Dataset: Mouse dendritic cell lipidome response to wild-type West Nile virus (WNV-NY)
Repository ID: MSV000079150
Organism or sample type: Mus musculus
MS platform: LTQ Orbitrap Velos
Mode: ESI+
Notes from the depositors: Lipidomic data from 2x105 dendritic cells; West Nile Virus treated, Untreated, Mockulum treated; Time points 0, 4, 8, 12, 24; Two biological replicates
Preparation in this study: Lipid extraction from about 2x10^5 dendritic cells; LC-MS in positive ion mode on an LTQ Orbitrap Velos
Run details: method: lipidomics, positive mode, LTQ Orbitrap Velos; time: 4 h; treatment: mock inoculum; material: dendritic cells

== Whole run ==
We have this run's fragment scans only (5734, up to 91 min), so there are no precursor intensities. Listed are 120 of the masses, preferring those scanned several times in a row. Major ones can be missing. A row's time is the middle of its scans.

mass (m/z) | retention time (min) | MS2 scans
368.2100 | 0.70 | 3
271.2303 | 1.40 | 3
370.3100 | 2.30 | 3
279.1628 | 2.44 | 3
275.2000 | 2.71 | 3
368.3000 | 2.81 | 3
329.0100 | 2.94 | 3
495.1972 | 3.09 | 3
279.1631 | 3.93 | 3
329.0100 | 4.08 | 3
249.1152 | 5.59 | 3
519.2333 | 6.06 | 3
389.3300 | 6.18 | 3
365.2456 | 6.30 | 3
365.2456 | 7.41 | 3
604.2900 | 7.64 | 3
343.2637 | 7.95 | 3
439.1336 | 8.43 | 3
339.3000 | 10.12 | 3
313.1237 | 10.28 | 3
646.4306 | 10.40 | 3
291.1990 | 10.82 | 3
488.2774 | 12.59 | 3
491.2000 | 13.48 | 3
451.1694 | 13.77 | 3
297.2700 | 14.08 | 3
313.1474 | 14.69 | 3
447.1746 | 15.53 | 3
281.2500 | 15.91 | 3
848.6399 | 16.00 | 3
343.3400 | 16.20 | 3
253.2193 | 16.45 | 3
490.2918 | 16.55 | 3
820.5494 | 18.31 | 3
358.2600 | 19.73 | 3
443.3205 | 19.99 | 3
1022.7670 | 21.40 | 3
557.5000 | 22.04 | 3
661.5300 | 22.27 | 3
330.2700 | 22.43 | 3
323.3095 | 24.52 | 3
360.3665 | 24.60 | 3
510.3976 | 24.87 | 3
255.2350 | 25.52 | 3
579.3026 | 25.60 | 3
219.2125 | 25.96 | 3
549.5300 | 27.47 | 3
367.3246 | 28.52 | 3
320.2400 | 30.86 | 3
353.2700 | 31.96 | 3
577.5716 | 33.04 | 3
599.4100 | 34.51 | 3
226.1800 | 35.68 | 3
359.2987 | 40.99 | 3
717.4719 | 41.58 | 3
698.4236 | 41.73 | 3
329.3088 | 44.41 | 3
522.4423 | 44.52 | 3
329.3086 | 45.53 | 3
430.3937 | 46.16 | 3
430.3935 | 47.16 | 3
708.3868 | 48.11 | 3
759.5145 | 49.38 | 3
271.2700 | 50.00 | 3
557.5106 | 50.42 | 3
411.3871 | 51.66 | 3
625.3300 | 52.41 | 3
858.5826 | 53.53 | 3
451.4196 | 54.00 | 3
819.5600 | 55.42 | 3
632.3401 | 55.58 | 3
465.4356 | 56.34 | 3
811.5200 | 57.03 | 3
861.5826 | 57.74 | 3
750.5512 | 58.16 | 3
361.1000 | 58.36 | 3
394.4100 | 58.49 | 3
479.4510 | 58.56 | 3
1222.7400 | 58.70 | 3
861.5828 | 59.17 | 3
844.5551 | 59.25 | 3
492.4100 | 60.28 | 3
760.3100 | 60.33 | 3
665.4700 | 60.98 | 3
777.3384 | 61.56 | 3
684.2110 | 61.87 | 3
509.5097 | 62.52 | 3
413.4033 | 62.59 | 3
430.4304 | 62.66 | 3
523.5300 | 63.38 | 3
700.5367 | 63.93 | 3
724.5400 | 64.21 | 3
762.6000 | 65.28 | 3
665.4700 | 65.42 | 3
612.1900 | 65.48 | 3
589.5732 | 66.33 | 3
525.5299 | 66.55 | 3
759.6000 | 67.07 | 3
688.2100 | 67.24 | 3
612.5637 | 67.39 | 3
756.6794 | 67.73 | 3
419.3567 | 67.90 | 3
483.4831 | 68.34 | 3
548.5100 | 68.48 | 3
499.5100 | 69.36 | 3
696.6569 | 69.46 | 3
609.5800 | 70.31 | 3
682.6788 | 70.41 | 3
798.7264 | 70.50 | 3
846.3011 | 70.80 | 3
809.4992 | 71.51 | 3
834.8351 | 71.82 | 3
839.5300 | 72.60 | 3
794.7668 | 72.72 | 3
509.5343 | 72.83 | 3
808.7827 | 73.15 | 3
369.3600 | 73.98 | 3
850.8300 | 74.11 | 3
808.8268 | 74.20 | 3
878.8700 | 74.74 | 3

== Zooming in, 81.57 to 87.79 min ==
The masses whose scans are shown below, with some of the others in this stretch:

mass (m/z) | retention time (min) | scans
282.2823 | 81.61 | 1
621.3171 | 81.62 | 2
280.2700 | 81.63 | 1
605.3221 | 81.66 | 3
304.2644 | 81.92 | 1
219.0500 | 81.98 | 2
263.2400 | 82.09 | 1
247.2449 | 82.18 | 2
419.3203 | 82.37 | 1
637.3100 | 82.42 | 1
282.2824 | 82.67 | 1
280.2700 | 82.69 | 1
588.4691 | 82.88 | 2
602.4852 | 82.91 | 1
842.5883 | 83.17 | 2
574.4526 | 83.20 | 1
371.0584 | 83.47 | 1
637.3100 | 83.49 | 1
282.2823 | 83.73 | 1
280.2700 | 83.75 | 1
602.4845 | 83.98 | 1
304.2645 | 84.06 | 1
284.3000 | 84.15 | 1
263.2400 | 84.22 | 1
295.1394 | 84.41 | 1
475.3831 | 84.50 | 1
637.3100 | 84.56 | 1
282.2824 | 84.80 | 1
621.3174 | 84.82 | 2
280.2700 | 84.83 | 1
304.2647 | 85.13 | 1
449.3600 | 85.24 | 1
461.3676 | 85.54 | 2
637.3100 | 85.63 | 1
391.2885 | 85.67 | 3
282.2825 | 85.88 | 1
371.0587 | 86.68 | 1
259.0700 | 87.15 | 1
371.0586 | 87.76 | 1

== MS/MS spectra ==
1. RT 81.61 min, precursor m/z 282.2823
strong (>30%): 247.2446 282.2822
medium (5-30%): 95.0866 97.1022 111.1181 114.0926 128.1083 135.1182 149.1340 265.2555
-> Tentatively the lipid FA 18:1 amide (C18H35NO, [M+H]+).
Peak formulas, by exact mass:
- 95.0866 C7H11+
- 97.1022 C7H13+
- 111.1181 C8H15+
- 114.0926 C6H12NO+
- 128.1083 C7H14NO+
- 135.1182 C10H15+
- 149.1340 C11H17+
- 247.2446 C18H31+ (H2O + NH3 lost)
- 265.2555 C18H33O+ (NH3 lost)
- 282.2822 C18H36NO+ (precursor)

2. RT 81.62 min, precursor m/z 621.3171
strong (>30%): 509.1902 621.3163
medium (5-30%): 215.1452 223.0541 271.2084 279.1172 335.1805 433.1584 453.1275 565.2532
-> Likely formula C33H50O7P2 ([M+H]+, ion C33H51O7P2+).
Peak formulas, by exact mass:
- 215.1452 C15H19O+
- 223.0541 C11H12O3P+
- 271.2084 C19H27O+
- 433.1584 C19H31O7P2+
- 453.1275 C21H27O7P2+
- 509.1902 C25H35O7P2+
- 565.2532 C29H43O7P2+ (C4H8 lost)
- 621.3163 C33H51O7P2+ (precursor)

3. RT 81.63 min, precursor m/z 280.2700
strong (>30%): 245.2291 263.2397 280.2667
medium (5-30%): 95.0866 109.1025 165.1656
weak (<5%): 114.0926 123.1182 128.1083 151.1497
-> No formula scored well. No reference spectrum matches.

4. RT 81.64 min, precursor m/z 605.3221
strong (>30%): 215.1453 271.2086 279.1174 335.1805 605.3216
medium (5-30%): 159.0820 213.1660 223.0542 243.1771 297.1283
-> [M+H]+ of C33H50O6P2: Bis (2,4-di-tert-butylphenyl) pentaerythritol diphosphite, CC(C)(C)c1ccc(OP2OCC3(CO2)COP(Oc2ccc(C(C)(C)C)cc2C(C)(C)C)OC3)c(C(C)(C)C)c1, or an isomer much like it. Class: Benzene and substituted derivatives.
Peak formulas, by exact mass:
- 159.0820 C11H11O+
- 213.1660 C16H21+
- 215.1453 C15H19O+
- 223.0542 C11H12O3P+
- 243.1771 C17H23O+
- 271.2086 C19H27O+
- 279.1174 C15H20O3P+
- 605.3216 C33H51O6P2+ (precursor)
Candidates for C33H50O6P2 [M+H]+, with the chance of each:
- Bis (2,4-di-tert-butylphenyl) pentaerythritol diphosphite, CC(C)(C)c1ccc(OP2OCC3(CO2)COP(Oc2ccc(C(C)(C)C)cc2C(C)(C)C)OC3)c(C(C)(C)C)c1 0.39
- not listed 0.61

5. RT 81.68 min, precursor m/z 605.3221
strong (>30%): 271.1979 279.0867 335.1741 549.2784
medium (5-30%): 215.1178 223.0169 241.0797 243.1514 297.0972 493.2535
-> [M+H]+ of C33H50O6P2, probably Bis (2,4-di-tert-butylphenyl) pentaerythritol diphosphite, CC(C)(C)c1ccc(OP2OCC3(CO2)COP(Oc2ccc(C(C)(C)C)cc2C(C)(C)C)OC3)c(C(C)(C)C)c1. Class: Benzene and substituted derivatives. A better scan would help confirm this.
Candidates for C33H50O6P2 [M+H]+, with the chance of each:
- Bis (2,4-di-tert-butylphenyl) pentaerythritol diphosphite, CC(C)(C)c1ccc(OP2OCC3(CO2)COP(Oc2ccc(C(C)(C)C)cc2C(C)(C)C)OC3)c(C(C)(C)C)c1 0.73
- not listed 0.27

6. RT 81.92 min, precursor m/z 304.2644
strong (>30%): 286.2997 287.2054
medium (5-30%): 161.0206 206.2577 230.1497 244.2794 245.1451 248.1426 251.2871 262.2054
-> Composition C18H35NNaO+; not identified further. Another ion of the same compound would help confirm this. Some main peaks are unassigned, so the spectrum may be mixed.

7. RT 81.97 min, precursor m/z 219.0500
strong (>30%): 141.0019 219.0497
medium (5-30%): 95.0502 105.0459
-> Likely formula C12H10O2S ([M+H]+, ion C12H11O2S+). Class: Benzene and substituted derivatives.
Peak formulas, by exact mass:
- 95.0502 C6H7O+
- 141.0019 C6H5O2S+ (C6H6 lost)
- 219.0497 C12H11O2S+ (precursor)
Candidates for C12H10O2S [M+H]+, with the chance of each:
- Diphenylsulfone, O=S(=O)(c1ccccc1)c1ccccc1 0.44
- not listed 0.56

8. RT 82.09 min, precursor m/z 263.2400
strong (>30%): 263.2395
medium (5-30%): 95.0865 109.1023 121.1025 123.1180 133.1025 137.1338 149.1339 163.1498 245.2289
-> Composition C18H31O+; not identified further. Class: Fatty Acyls.
Peak formulas, by exact mass:
- 95.0865 C7H11+
- 109.1023 C8H13+
- 121.1025 C9H13+
- 123.1180 C9H15+
- 133.1025 C10H13+
- 137.1338 C10H17+
- 149.1339 C11H17+
- 163.1498 C12H19+
- 245.2289 C18H29+ (H2O lost)
- 263.2395 C18H31O+ (precursor)

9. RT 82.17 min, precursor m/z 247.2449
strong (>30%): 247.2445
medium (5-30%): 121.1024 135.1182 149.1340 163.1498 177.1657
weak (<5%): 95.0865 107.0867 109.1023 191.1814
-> Composition C18H31+; not identified further.
Peak formulas, by exact mass:
- 95.0865 C7H11+
- 107.0867 C8H11+
- 109.1023 C8H13+
- 121.1024 C9H13+
- 135.1182 C10H15+
- 149.1340 C11H17+ (C7H14 lost)
- 163.1498 C12H19+ (C6H12 lost)
- 177.1657 C13H21+ (C5H10 lost)
- 191.1814 C14H23+ (C4H8 lost)
- 247.2445 C18H31+ (precursor)

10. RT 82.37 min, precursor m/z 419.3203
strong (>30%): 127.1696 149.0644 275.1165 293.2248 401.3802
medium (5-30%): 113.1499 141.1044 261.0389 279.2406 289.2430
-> Best ion formula, uncertain: C26H43O4+. A better scan would help confirm this. Some main peaks are unassigned, so the spectrum may be mixed.

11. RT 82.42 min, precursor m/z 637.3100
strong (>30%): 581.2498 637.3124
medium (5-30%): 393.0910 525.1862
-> Neutral losses: C4H8 to 581.2498. Tentative formulas, best first: C29H49O15+ 0.45. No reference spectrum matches.

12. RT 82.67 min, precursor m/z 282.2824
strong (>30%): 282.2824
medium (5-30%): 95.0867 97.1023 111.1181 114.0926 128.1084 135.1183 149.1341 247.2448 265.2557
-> Tentatively the lipid FA 18:1 amide (C18H35NO, [M+H]+).
Peak formulas, by exact mass:
- 95.0867 C7H11+
- 97.1023 C7H13+
- 111.1181 C8H15+
- 114.0926 C6H12NO+
- 128.1084 C7H14NO+
- 135.1183 C10H15+
- 149.1341 C11H17+
- 247.2448 C18H31+ (H2O + NH3 lost)
- 265.2557 C18H33O+ (NH3 lost)
- 282.2824 C18H36NO+ (precursor)

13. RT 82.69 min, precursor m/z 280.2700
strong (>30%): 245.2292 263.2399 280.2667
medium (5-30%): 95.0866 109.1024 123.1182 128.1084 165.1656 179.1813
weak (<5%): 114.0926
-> No formula scored well. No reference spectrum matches.

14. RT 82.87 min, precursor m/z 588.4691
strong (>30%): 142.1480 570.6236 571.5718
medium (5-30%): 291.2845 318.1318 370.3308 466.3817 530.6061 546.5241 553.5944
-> Best ion formula, uncertain: C36H62NO5+. A better scan would help confirm this. Some main peaks are unassigned, so the spectrum may be mixed.

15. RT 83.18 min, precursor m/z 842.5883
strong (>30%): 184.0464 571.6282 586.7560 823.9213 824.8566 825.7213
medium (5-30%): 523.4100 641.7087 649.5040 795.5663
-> Best ion formula, uncertain: C50H76N5O6+. Another ion of the same compound would help confirm this.

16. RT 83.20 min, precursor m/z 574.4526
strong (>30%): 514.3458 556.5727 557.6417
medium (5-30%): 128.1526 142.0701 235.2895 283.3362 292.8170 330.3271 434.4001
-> Best ion formula, uncertain: C35H60NO5+. A better scan would help confirm this. Some main peaks are unassigned, so the spectrum may be mixed.

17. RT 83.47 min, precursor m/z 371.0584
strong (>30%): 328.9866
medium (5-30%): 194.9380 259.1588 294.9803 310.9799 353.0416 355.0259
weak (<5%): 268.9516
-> Likely metal adduct ion. A better scan would help confirm this.

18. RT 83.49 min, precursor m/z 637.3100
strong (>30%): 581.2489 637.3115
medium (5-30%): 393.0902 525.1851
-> Neutral losses: C4H8 to 581.2489. Tentative formulas, best first: C27H50NaO15+ 0.35; C33H49O10S+ 0.11. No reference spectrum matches.

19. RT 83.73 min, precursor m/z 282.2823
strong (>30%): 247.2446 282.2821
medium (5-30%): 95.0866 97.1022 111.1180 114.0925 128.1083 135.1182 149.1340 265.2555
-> Tentatively the lipid FA 18:1 amide (C18H35NO, [M+H]+).
Peak formulas, by exact mass:
- 95.0866 C7H11+
- 97.1022 C7H13+
- 111.1180 C8H15+
- 114.0925 C6H12NO+
- 128.1083 C7H14NO+
- 135.1182 C10H15+
- 149.1340 C11H17+
- 247.2446 C18H31+ (H2O + NH3 lost)
- 265.2555 C18H33O+ (NH3 lost)
- 282.2821 C18H36NO+ (precursor)

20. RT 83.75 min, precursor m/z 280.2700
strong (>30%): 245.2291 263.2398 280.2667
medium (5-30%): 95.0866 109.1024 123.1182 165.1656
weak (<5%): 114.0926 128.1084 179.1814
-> No formula scored well. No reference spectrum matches.

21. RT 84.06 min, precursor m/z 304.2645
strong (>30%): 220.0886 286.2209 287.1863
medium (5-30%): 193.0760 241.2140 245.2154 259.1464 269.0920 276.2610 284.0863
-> Best ion formula, uncertain: C18H35NNaO+. Another ion of the same compound would help confirm this. Some main peaks are unassigned, so the spectrum may be mixed.

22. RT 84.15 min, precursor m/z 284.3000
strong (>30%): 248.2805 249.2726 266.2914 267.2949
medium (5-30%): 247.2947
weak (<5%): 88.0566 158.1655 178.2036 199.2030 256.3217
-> Neutral losses: H2O to 266.2914, 2 H2O to 248.2805. No formula scored well. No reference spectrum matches.

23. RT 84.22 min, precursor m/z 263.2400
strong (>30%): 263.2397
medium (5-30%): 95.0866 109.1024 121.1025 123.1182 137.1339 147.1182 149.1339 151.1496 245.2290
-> Composition C18H31O+; not identified further.
Peak formulas, by exact mass:
- 95.0866 C7H11+
- 109.1024 C8H13+
- 121.1025 C9H13+
- 123.1182 C9H15+
- 137.1339 C10H17+
- 147.1182 C11H15+
- 149.1339 C11H17+
- 151.1496 C11H19+
- 245.2290 C18H29+ (H2O lost)
- 263.2397 C18H31O+ (precursor)

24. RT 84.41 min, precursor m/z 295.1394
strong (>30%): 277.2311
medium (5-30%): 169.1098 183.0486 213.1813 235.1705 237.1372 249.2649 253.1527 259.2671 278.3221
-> No formula scored well. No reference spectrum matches.

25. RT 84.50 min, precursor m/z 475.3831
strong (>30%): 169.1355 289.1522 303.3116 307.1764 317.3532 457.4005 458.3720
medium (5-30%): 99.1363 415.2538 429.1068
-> Best ion formula, uncertain: C30H51O4+. Some main peaks are unassigned, so the spectrum may be mixed.

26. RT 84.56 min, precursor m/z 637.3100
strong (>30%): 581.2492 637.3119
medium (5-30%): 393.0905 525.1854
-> Neutral losses: C4H8 to 581.2492. Tentative formulas, best first: C29H49O15+ 0.47. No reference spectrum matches.

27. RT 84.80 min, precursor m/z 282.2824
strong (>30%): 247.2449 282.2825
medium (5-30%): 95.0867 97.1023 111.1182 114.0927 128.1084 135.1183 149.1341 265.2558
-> Tentatively the lipid FA 18:1 amide (C18H35NO, [M+H]+).
Peak formulas, by exact mass:
- 95.0867 C7H11+
- 97.1023 C7H13+
- 111.1182 C8H15+
- 114.0927 C6H12NO+
- 128.1084 C7H14NO+
- 135.1183 C10H15+
- 149.1341 C11H17+
- 247.2449 C18H31+ (H2O + NH3 lost)
- 265.2558 C18H33O+ (NH3 lost)
- 282.2825 C18H36NO+ (precursor)

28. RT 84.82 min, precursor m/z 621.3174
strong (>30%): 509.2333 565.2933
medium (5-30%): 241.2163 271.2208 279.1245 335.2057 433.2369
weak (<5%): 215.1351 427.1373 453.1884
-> Likely formula C33H50O7P2 ([M+H]+, ion C33H51O7P2+). Class: Benzene and substituted derivatives. A better scan would help confirm this.
Peak formulas, by exact mass:
- 335.2057 C23H27O2+
- 565.2933 C30H47O6P2+ (C3H4O lost)
Candidates for C33H50O7P2 [M+H]+, with the chance of each:
- CC(C)(C)c1ccc(OP2OCC3(CO2)COP(=O)(Oc2ccc(C(C)(C)C)cc2C(C)(C)C)OC3)c(C(C)(C)C)c1 0.29
- CC(C)(C)c1ccc(OP2(=O)OCC3(CO2)COP(=O)(c2ccc(C(C)(C)C)cc2C(C)(C)C)OC3)c(C(C)(C)C)c1 (in silico) 0.03
- not listed 0.68

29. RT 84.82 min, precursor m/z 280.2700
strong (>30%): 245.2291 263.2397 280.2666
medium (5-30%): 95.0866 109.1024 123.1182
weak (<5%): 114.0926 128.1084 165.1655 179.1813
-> No formula scored well. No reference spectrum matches.

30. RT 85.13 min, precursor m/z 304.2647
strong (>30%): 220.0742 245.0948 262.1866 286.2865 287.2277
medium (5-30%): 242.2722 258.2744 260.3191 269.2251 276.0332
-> Best ion formula, uncertain: C18H35NNaO+. Another ion of the same compound would help confirm this. Some main peaks are unassigned, so the spectrum may be mixed.

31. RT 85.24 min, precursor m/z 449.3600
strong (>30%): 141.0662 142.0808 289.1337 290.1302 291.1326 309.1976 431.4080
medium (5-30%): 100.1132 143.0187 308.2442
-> Fragments with one fitting formula: 100.1132 C6H14N+. No formula scored well. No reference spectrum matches.

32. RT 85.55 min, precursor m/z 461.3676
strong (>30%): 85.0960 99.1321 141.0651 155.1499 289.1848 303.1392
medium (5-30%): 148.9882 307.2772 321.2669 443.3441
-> Best ion formula, uncertain: C29H49O4+. Some main peaks are unassigned, so the spectrum may be mixed.

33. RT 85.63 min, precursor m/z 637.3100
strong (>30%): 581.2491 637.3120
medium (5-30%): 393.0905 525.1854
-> Neutral losses: C4H8 to 581.2491. Tentative formulas, best first: C29H49O15+ 0.47. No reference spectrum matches.

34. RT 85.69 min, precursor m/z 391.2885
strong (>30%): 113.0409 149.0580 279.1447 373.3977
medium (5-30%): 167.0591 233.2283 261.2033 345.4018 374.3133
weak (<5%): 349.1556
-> Best ion formula, uncertain: C24H39O4+. Some main peaks are unassigned, so the spectrum may be mixed.

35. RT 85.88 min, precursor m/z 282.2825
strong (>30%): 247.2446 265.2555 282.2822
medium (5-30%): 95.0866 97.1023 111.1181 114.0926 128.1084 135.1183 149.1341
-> Tentatively the lipid FA 18:1 amide (C18H35NO, [M+H]+).
Peak formulas, by exact mass:
- 95.0866 C7H11+
- 97.1023 C7H13+
- 111.1181 C8H15+
- 114.0926 C6H12NO+
- 128.1084 C7H14NO+
- 135.1183 C10H15+
- 149.1341 C11H17+
- 247.2446 C18H31+ (H2O + NH3 lost)
- 265.2555 C18H33O+ (NH3 lost)
- 282.2822 C18H36NO+ (precursor)

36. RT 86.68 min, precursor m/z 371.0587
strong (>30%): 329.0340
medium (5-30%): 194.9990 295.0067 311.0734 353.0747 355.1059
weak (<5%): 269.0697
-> Tentative formulas, best first: C14H15N2O8S+ 0.17. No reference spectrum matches.

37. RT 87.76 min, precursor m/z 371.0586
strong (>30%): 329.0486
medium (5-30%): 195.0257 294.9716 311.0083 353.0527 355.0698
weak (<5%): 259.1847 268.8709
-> Neutral losses: C2H2O to 329.0486, C6H8O6 to 195.0257. No formula scored well. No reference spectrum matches.

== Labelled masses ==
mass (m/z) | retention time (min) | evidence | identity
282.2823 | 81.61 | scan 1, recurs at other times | tentatively FA 18:1 amide, C18H35NO [M+H]+, usually a lab contaminant (perhaps background, or a peak's tail)
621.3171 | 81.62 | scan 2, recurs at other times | probably C33H50O7P2 [M+H]+ (perhaps background, or a peak's tail)
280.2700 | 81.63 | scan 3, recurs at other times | not assigned (perhaps background, or a peak's tail)
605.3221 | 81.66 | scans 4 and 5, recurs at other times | Bis (2,4-di-tert-butylphenyl) pentaerythritol diphosphite or an isomer, C33H50O6P2 [M+H]+, usually a lab contaminant (perhaps background, or a peak's tail)
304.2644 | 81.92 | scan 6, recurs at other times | probably C18H35NNaO+ (the spectrum may be mixed) (perhaps background, or a peak's tail)
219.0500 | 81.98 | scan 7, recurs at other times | probably C12H10O2S [M+H]+ (perhaps background, or a peak's tail)
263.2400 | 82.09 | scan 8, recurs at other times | C18H31O+ (perhaps background, or a peak's tail)
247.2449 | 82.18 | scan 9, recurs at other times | C18H31+ (perhaps background, or a peak's tail)
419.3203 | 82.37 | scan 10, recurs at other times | tentatively C26H43O4+ (the spectrum may be mixed) (perhaps background, or a peak's tail)
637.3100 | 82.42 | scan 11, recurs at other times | not assigned (perhaps background, or a peak's tail)
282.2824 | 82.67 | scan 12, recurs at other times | tentatively FA 18:1 amide, C18H35NO [M+H]+, usually a lab contaminant (perhaps background, or a peak's tail)
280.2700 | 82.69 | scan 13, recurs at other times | not assigned (perhaps background, or a peak's tail)
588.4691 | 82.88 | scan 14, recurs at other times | tentatively C36H62NO5+ (the spectrum may be mixed) (perhaps background, or a peak's tail)
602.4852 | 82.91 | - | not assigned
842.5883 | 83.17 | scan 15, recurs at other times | tentatively C50H76N5O6+ (perhaps background, or a peak's tail)
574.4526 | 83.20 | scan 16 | tentatively C35H60NO5+ (the spectrum may be mixed)
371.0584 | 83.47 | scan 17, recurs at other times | probably a metal adduct ion (perhaps background, or a peak's tail)
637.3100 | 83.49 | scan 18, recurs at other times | not assigned (perhaps background, or a peak's tail)
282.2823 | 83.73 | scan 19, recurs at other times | tentatively FA 18:1 amide, C18H35NO [M+H]+, usually a lab contaminant (perhaps background, or a peak's tail)
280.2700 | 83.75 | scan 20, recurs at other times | not assigned (perhaps background, or a peak's tail)
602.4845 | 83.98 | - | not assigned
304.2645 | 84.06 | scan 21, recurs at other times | tentatively C18H35NNaO+ (the spectrum may be mixed) (perhaps background, or a peak's tail)
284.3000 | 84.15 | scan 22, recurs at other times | not assigned (perhaps background, or a peak's tail)
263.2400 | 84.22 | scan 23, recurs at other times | C18H31O+ (perhaps background, or a peak's tail)
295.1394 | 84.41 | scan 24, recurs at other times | not assigned (perhaps background, or a peak's tail)
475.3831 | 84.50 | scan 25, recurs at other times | tentatively C30H51O4+ (the spectrum may be mixed) (perhaps background, or a peak's tail)
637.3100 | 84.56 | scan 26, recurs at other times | not assigned (perhaps background, or a peak's tail)
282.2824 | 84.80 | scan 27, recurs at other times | tentatively FA 18:1 amide, C18H35NO [M+H]+, usually a lab contaminant (perhaps background, or a peak's tail)
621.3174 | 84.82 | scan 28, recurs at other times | probably C33H50O7P2 [M+H]+ (perhaps background, or a peak's tail)
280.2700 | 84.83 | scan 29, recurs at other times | not assigned (perhaps background, or a peak's tail)
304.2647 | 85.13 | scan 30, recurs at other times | tentatively C18H35NNaO+ (the spectrum may be mixed) (perhaps background, or a peak's tail)
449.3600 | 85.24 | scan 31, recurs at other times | not assigned (perhaps background, or a peak's tail)
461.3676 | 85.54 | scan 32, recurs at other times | tentatively C29H49O4+ (the spectrum may be mixed) (perhaps background, or a peak's tail)
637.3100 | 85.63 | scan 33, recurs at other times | not assigned (perhaps background, or a peak's tail)
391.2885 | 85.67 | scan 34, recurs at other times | tentatively C24H39O4+ (the spectrum may be mixed) (perhaps background, or a peak's tail)
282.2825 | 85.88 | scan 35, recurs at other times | tentatively FA 18:1 amide, C18H35NO [M+H]+, usually a lab contaminant (perhaps background, or a peak's tail)
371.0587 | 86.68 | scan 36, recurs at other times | not assigned (perhaps background, or a peak's tail)
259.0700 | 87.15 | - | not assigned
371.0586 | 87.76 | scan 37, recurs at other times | not assigned (perhaps background, or a peak's tail)